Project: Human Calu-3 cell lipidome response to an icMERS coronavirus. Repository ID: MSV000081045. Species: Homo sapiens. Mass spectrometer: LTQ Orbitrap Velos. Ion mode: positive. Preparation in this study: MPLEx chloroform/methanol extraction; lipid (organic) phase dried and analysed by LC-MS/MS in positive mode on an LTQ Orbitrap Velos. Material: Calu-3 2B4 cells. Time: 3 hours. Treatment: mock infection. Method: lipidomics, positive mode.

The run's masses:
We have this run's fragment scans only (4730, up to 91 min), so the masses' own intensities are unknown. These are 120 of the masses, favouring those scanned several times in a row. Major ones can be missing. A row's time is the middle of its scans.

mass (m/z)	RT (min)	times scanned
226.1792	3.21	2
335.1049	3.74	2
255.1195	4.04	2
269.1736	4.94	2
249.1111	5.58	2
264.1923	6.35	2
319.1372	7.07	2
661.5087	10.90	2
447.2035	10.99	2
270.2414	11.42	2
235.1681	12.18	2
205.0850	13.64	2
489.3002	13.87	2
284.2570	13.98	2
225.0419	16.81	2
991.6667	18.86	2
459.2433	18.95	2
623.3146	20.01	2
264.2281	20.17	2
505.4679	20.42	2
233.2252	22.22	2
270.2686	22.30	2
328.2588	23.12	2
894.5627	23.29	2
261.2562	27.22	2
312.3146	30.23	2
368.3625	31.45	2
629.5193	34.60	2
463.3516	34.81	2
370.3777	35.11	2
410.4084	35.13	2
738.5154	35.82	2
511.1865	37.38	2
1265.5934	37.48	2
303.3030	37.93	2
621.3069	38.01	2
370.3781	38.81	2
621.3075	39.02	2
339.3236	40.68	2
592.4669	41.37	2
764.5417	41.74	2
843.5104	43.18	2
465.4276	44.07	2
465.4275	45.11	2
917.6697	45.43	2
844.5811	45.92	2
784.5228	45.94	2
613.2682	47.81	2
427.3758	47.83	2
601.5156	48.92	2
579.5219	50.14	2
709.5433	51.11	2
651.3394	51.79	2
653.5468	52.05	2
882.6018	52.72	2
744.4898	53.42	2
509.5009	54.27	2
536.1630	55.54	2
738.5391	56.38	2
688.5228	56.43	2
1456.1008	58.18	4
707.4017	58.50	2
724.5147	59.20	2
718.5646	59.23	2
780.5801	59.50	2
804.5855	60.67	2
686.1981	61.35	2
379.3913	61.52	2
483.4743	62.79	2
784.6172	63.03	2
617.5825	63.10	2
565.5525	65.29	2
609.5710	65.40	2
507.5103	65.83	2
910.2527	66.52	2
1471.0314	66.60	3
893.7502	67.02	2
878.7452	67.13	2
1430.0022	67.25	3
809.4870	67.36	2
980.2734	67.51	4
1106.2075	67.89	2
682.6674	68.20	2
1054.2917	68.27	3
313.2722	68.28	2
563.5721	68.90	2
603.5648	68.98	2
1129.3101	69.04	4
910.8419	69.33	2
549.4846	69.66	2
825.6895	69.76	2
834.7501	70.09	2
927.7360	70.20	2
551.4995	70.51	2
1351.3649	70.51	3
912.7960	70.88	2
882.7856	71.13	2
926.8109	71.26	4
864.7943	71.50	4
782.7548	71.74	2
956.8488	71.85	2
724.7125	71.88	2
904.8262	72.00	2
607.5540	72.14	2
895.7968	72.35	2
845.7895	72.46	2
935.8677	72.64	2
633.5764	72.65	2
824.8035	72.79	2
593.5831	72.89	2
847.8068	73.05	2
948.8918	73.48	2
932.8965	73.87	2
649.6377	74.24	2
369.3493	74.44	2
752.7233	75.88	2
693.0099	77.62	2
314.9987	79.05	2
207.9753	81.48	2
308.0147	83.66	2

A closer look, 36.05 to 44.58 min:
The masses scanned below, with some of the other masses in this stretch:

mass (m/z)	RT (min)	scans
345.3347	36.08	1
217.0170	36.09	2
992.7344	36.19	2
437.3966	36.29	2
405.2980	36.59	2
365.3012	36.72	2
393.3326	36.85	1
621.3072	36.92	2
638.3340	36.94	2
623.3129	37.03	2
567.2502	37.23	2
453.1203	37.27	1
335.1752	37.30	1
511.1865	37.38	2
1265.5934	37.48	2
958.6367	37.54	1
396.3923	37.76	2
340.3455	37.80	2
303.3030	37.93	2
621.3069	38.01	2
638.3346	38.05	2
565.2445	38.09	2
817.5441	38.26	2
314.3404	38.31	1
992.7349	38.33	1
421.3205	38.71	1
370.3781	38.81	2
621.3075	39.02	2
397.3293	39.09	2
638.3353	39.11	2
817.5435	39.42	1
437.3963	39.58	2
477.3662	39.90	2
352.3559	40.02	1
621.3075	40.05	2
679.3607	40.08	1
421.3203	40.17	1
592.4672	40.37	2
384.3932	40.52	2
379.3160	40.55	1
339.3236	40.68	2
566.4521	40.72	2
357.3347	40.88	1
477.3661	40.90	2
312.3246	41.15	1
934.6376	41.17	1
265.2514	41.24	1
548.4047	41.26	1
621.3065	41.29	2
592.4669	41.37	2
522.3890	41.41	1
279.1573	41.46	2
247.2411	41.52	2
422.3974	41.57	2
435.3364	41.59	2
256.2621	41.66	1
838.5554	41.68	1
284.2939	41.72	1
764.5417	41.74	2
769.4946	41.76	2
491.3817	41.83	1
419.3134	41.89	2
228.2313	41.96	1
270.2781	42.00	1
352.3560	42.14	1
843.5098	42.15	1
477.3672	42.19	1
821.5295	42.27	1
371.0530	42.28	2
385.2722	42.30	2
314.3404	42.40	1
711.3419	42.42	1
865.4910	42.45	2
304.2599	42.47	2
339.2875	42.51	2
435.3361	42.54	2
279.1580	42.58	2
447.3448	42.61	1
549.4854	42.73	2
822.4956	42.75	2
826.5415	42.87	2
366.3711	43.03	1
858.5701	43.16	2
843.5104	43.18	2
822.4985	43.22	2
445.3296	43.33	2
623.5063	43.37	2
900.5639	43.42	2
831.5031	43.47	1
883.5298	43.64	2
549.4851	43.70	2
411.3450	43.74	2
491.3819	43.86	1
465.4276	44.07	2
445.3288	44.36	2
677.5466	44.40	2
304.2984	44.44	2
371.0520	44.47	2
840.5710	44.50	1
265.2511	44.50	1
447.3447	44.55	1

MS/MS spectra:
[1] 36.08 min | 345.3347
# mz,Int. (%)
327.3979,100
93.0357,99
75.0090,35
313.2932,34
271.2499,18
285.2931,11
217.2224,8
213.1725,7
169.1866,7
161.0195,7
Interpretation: Best ion formula, uncertain: C21H45O3+. Much of the strong signal is not assigned to this ion.

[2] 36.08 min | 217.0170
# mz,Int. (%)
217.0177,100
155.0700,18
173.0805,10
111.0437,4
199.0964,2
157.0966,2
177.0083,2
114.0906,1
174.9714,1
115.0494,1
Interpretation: Low-mass fragments fit 111.0437 C6H7O2+.

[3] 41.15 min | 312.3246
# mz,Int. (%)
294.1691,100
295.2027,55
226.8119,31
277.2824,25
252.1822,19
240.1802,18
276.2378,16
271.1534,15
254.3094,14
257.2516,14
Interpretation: Best ion formula, uncertain: C20H42NO+. This scan alone may not settle the call.

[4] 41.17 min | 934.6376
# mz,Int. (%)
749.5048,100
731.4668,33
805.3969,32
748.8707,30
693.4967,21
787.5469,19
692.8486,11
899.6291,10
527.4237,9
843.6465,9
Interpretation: Best ion formula, uncertain: C56H88NO10+. This scan alone may not settle the call. Estimated probability 0.78.
Annotated peaks: 527.4237 C38H55O+; 693.4967 C43H67NO6+•; 749.5048 C42H71NO10+•; 787.5469 C50H75O7+; 843.6465 C55H87O6+ loss of CHNO4

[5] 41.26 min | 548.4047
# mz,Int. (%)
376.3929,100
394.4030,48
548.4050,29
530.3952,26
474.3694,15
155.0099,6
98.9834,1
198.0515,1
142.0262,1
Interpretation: Probably LPE O-24:2, C29H58NO6P, as [M+H]+. This scan alone may not settle the call. Estimated probability 0.75.
Annotated peaks: 155.0099 C3H8O5P+; 376.3929 C26H50N+; 394.4030 C26H52NO+; 474.3694 C26H53NO4P+ loss of C3H6O2; 530.3952 C29H57NO5P+ loss of H2O; 548.4050 C29H59NO6P+ (precursor)

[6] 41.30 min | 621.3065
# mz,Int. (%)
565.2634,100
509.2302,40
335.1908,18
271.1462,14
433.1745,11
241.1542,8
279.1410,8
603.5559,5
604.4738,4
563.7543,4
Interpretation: Ion formula C33H51O7P2+; adduct and structure open. This scan alone may not settle the call.

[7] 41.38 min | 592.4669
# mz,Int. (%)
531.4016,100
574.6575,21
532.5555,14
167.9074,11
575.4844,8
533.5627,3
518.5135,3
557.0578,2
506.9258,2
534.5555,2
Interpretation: C32H67NO6P+; most likely C32H66NO6P as [M+H]+. No structure assigned. Estimated probability 0.91. Likely class: Glycerophospholipids. This scan alone may not settle the call.

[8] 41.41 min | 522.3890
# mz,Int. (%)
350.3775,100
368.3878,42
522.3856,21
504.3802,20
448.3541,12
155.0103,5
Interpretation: Tentatively the lipid LPE O-22:1 (C27H56NO6P, [M+H]+). Estimated probability 0.91.
Annotated peaks: 155.0103 C3H8O5P+; 350.3775 C24H48N+; 368.3878 C24H50NO+; 448.3541 C24H51NO4P+ loss of C3H6O2; 504.3802 C27H55NO5P+ loss of H2O; 522.3856 C27H57NO6P+ (precursor)

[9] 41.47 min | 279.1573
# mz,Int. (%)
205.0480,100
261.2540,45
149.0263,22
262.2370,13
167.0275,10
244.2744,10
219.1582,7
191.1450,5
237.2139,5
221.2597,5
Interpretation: Ion formula C16H23O4+; adduct and structure open. This scan alone may not settle the call. Much of the strong signal is not assigned to this ion.

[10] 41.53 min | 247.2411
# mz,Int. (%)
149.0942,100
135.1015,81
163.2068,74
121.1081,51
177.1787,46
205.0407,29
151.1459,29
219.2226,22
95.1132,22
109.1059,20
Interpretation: Ion formula C18H31+; adduct and structure open. This scan alone may not settle the call. Much of the strong signal is not assigned to this ion.

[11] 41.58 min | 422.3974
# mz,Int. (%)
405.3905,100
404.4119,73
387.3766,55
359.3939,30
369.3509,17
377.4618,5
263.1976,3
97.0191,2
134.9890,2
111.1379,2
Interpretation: Best ion formula, uncertain: C27H52NO2+. This scan alone may not settle the call. Much of the strong signal is not assigned to this ion.

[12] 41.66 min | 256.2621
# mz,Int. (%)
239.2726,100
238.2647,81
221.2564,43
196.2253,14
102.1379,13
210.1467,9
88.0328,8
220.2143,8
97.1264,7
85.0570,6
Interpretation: Best ion formula, uncertain: C16H34NO+. Much of the strong signal is not assigned to this ion.

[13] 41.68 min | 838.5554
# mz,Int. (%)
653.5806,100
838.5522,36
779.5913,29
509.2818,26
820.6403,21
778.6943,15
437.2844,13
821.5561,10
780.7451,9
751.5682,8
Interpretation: Best ion formula, uncertain: C46H81NO10P+. This scan alone may not settle the call.

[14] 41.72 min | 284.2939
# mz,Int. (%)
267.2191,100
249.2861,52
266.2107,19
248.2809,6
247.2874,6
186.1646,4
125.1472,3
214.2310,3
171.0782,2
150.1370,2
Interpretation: Best ion formula, uncertain: C18H38NO+. Much of the strong signal is not assigned to this ion.

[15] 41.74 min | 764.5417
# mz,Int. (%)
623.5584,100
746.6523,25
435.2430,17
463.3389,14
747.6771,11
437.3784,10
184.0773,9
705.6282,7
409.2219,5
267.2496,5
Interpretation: Best ion formula, uncertain: C40H79NO10P+.
Annotated peaks: 409.2219 C22H33O7+; 623.5584 C39H75O5+

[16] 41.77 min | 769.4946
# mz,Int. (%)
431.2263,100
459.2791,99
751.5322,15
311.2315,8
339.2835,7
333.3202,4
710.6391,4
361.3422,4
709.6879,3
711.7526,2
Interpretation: Best ion formula, uncertain: C40H75NaO10P+. Another ion of the same compound would help confirm this. Much of the strong signal is not assigned to this ion.

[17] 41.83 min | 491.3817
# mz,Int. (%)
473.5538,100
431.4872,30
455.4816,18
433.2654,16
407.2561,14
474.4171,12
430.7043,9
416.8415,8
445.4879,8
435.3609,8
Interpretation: Best ion formula, uncertain: C29H51N2O4+. This scan alone may not settle the call.

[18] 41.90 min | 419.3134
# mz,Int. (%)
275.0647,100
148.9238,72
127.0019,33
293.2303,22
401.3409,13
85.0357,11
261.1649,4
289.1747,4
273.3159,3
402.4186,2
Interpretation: Ion formula C26H43O4+; adduct and structure open. This scan alone may not settle the call. Much of the strong signal is not assigned to this ion.

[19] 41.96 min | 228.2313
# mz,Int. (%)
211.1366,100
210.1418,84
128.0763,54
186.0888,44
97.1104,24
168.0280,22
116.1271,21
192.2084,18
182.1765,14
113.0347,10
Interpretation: Best ion formula, uncertain: C14H30NO+. This scan alone may not settle the call. Much of the strong signal is not assigned to this ion.

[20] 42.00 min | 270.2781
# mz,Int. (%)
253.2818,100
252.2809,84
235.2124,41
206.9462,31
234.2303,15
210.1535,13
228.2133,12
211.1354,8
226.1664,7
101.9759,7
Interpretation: Best ion formula, uncertain: C17H36NO+. This scan alone may not settle the call. Much of the strong signal is not assigned to this ion.

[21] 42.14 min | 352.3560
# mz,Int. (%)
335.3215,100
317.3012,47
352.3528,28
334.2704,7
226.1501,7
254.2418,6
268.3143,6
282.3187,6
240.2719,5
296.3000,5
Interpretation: Ion formula C23H46NO+; adduct and structure open. This scan alone may not settle the call.

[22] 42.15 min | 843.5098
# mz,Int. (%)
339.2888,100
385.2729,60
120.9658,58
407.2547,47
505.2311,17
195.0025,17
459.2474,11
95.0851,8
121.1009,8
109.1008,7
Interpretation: Best ion formula, uncertain: C46H77NaO10P+.
Annotated peaks: 95.0851 C7H11+; 109.1008 C8H13+; 121.1009 C9H13+; 195.0025 C3H9NaO6P+; 339.2888 C21H39O3+; 385.2729 C25H37O3+; 459.2474 C21H41NaO7P+; 505.2311 C25H39NaO7P+

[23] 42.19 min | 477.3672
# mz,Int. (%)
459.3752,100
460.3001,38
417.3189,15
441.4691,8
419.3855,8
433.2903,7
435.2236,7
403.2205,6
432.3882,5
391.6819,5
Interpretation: Best ion formula, uncertain: C28H49N2O4+. This scan alone may not settle the call.

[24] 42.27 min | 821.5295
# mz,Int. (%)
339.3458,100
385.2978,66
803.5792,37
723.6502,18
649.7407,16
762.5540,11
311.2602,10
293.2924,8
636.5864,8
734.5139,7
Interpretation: Best ion formula, uncertain: C46H78O10P+. This scan alone may not settle the call. Much of the strong signal is not assigned to this ion.

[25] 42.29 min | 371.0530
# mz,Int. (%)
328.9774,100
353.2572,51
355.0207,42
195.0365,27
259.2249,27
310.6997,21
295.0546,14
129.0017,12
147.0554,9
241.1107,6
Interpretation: Likely metal adduct ion. This scan alone may not settle the call. Estimated probability 0.76.

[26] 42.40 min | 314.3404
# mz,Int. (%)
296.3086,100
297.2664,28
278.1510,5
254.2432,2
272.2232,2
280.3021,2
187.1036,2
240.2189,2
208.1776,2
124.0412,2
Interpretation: Best ion formula, uncertain: C20H44NO+. This scan alone may not settle the call.

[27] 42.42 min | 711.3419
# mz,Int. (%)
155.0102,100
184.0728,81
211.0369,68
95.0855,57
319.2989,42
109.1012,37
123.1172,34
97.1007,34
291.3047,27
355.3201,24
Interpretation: Low-mass fragments fit 123.1172 C9H15+, 109.1012 C8H13+, 97.1007 C7H13+, 95.0855 C7H11+.

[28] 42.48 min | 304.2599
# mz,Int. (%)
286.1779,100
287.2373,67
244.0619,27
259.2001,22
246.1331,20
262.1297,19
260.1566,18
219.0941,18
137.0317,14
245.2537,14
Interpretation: Best ion formula, uncertain: C18H35NNaO+. Another ion of the same compound would help confirm this. Much of the strong signal is not assigned to this ion.

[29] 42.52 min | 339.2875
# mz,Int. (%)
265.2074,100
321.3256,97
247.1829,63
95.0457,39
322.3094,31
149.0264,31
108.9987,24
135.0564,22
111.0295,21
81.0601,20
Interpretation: Best ion formula, uncertain: C21H39O3+. Much of the strong signal is not assigned to this ion.

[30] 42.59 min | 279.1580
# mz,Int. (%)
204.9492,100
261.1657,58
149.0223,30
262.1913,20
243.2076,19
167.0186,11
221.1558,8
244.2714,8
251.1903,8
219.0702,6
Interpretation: Best ion formula, uncertain: C16H23O4+. This scan alone may not settle the call. Much of the strong signal is not assigned to this ion.

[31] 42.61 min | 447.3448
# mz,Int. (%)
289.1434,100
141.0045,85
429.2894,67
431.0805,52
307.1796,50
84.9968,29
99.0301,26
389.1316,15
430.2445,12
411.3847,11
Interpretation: Ion formula C28H47O4+; adduct and structure open. This scan alone may not settle the call. Much of the strong signal is not assigned to this ion.

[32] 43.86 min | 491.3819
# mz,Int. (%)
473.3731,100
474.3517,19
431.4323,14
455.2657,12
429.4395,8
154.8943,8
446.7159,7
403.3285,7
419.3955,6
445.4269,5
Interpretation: Ion formula C29H51N2O4+; adduct and structure open. Estimated probability 0.92.
Annotated peaks: 473.3731 C29H49N2O3+ loss of H2O

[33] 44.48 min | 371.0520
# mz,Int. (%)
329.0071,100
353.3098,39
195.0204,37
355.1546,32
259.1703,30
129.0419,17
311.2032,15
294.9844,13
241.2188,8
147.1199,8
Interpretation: Likely metal adduct ion. This scan alone may not settle the call. Estimated probability 0.76.

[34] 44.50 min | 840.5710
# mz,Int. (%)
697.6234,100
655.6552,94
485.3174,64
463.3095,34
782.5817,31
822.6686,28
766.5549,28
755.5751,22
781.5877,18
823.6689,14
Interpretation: Best ion formula, uncertain: C46H83NO10P+.

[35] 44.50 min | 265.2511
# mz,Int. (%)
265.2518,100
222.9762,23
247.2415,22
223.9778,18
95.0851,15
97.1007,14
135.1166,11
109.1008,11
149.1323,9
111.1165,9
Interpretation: Ion formula C18H33O+; adduct and structure open. Estimated probability 1.00.
Annotated peaks: 95.0851 C7H11+; 97.1007 C7H13+; 109.1008 C8H13+; 111.1165 C8H15+; 135.1166 C10H15+; 149.1323 C11H17+; 247.2415 C18H31+ loss of H2O; 265.2518 C18H33O+ (precursor)

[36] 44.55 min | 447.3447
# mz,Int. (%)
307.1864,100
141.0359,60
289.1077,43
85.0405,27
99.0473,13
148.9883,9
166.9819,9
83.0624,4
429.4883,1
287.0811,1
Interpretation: C28H47O4+; most likely C28H46O4 as [M+H]+. No structure assigned. Much of the strong signal is not assigned to this ion.

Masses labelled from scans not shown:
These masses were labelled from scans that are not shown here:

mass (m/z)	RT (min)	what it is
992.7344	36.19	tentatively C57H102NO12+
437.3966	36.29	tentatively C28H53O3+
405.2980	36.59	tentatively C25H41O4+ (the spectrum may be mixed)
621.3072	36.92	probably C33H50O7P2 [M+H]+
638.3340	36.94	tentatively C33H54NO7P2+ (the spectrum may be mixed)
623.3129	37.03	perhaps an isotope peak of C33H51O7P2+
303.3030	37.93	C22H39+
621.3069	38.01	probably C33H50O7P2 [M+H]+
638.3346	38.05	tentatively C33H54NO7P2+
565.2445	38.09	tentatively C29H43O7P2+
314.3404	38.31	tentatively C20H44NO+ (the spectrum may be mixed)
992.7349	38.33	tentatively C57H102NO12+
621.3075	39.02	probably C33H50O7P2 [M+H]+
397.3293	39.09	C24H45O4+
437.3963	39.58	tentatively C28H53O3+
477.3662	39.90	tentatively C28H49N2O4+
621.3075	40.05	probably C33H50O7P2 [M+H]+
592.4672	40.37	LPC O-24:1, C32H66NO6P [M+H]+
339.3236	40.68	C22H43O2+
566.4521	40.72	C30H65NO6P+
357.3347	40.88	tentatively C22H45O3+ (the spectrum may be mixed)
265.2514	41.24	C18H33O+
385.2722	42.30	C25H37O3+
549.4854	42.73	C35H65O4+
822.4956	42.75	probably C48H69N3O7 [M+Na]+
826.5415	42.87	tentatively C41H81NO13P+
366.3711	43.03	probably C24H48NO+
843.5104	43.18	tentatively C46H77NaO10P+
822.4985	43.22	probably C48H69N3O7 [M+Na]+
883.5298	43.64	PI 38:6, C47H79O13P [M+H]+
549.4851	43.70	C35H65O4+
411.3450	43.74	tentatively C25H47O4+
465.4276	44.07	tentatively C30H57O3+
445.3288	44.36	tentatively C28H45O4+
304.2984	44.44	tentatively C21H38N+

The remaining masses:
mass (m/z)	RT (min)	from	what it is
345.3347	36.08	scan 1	tentatively C21H45O3+ (the spectrum may be mixed)
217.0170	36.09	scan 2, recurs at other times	no label (perhaps background, or a peak's tail)
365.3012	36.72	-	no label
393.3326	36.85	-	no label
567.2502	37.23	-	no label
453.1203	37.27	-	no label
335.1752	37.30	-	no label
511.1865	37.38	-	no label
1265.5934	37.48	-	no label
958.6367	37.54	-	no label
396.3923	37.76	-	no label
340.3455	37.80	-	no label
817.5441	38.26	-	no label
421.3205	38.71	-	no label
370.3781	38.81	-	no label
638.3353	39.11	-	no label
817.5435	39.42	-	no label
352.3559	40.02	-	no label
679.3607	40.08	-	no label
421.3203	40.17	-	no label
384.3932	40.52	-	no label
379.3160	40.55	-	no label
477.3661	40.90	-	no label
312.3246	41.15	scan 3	tentatively C20H42NO+
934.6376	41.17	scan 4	tentatively C56H88NO10+
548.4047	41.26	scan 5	likely LPE O-24:2, C29H58NO6P [M+H]+
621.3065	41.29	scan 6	probably C33H51O7P2+
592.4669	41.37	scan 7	probably C32H66NO6P [M+H]+
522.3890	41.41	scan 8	tentatively LPE O-22:1, C27H56NO6P [M+H]+
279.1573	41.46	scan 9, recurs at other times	probably C16H23O4+ (the spectrum may be mixed) (perhaps background, or a peak's tail)
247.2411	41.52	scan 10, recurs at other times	probably C18H31+ (the spectrum may be mixed) (perhaps background, or a peak's tail)
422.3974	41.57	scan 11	tentatively C27H52NO2+ (the spectrum may be mixed)
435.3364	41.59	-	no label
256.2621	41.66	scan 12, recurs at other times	tentatively C16H34NO+ (the spectrum may be mixed) (perhaps background, or a peak's tail)
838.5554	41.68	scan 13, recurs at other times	tentatively C46H81NO10P+ (perhaps background, or a peak's tail)
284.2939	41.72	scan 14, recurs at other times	tentatively C18H38NO+ (the spectrum may be mixed) (perhaps background, or a peak's tail)
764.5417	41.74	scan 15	tentatively C40H79NO10P+
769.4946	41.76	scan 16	tentatively C40H75NaO10P+ (the spectrum may be mixed)
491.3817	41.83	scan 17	tentatively C29H51N2O4+
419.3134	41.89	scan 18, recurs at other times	probably C26H43O4+ (the spectrum may be mixed) (perhaps background, or a peak's tail)
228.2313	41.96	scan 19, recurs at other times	tentatively C14H30NO+ (the spectrum may be mixed) (perhaps background, or a peak's tail)
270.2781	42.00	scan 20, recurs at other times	tentatively C17H36NO+ (the spectrum may be mixed) (perhaps background, or a peak's tail)
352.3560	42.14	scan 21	probably C23H46NO+
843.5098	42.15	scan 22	tentatively C46H77NaO10P+
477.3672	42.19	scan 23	tentatively C28H49N2O4+
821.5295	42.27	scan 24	tentatively C46H78O10P+ (the spectrum may be mixed)
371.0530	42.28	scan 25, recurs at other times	probably a metal adduct ion (perhaps background, or a peak's tail)
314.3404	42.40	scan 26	tentatively C20H44NO+
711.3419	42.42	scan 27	no label
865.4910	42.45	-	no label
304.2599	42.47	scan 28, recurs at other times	tentatively C18H35NNaO+ (the spectrum may be mixed) (perhaps background, or a peak's tail)
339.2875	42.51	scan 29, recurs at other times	tentatively C21H39O3+ (the spectrum may be mixed) (perhaps background, or a peak's tail)
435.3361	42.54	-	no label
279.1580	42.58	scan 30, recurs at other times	tentatively C16H23O4+ (the spectrum may be mixed) (perhaps background, or a peak's tail)
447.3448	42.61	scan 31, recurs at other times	probably C28H47O4+ (the spectrum may be mixed) (perhaps background, or a peak's tail)
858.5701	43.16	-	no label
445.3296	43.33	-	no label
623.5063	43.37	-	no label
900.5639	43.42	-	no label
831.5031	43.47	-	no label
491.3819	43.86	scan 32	C29H51N2O4+
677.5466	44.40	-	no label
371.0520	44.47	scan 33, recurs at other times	probably a metal adduct ion (perhaps background, or a peak's tail)
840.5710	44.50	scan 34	tentatively C46H83NO10P+
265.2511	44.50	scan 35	C18H33O+
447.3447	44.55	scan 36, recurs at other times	probably C28H46O4 [M+H]+ (the spectrum may be mixed) (perhaps background, or a peak's tail)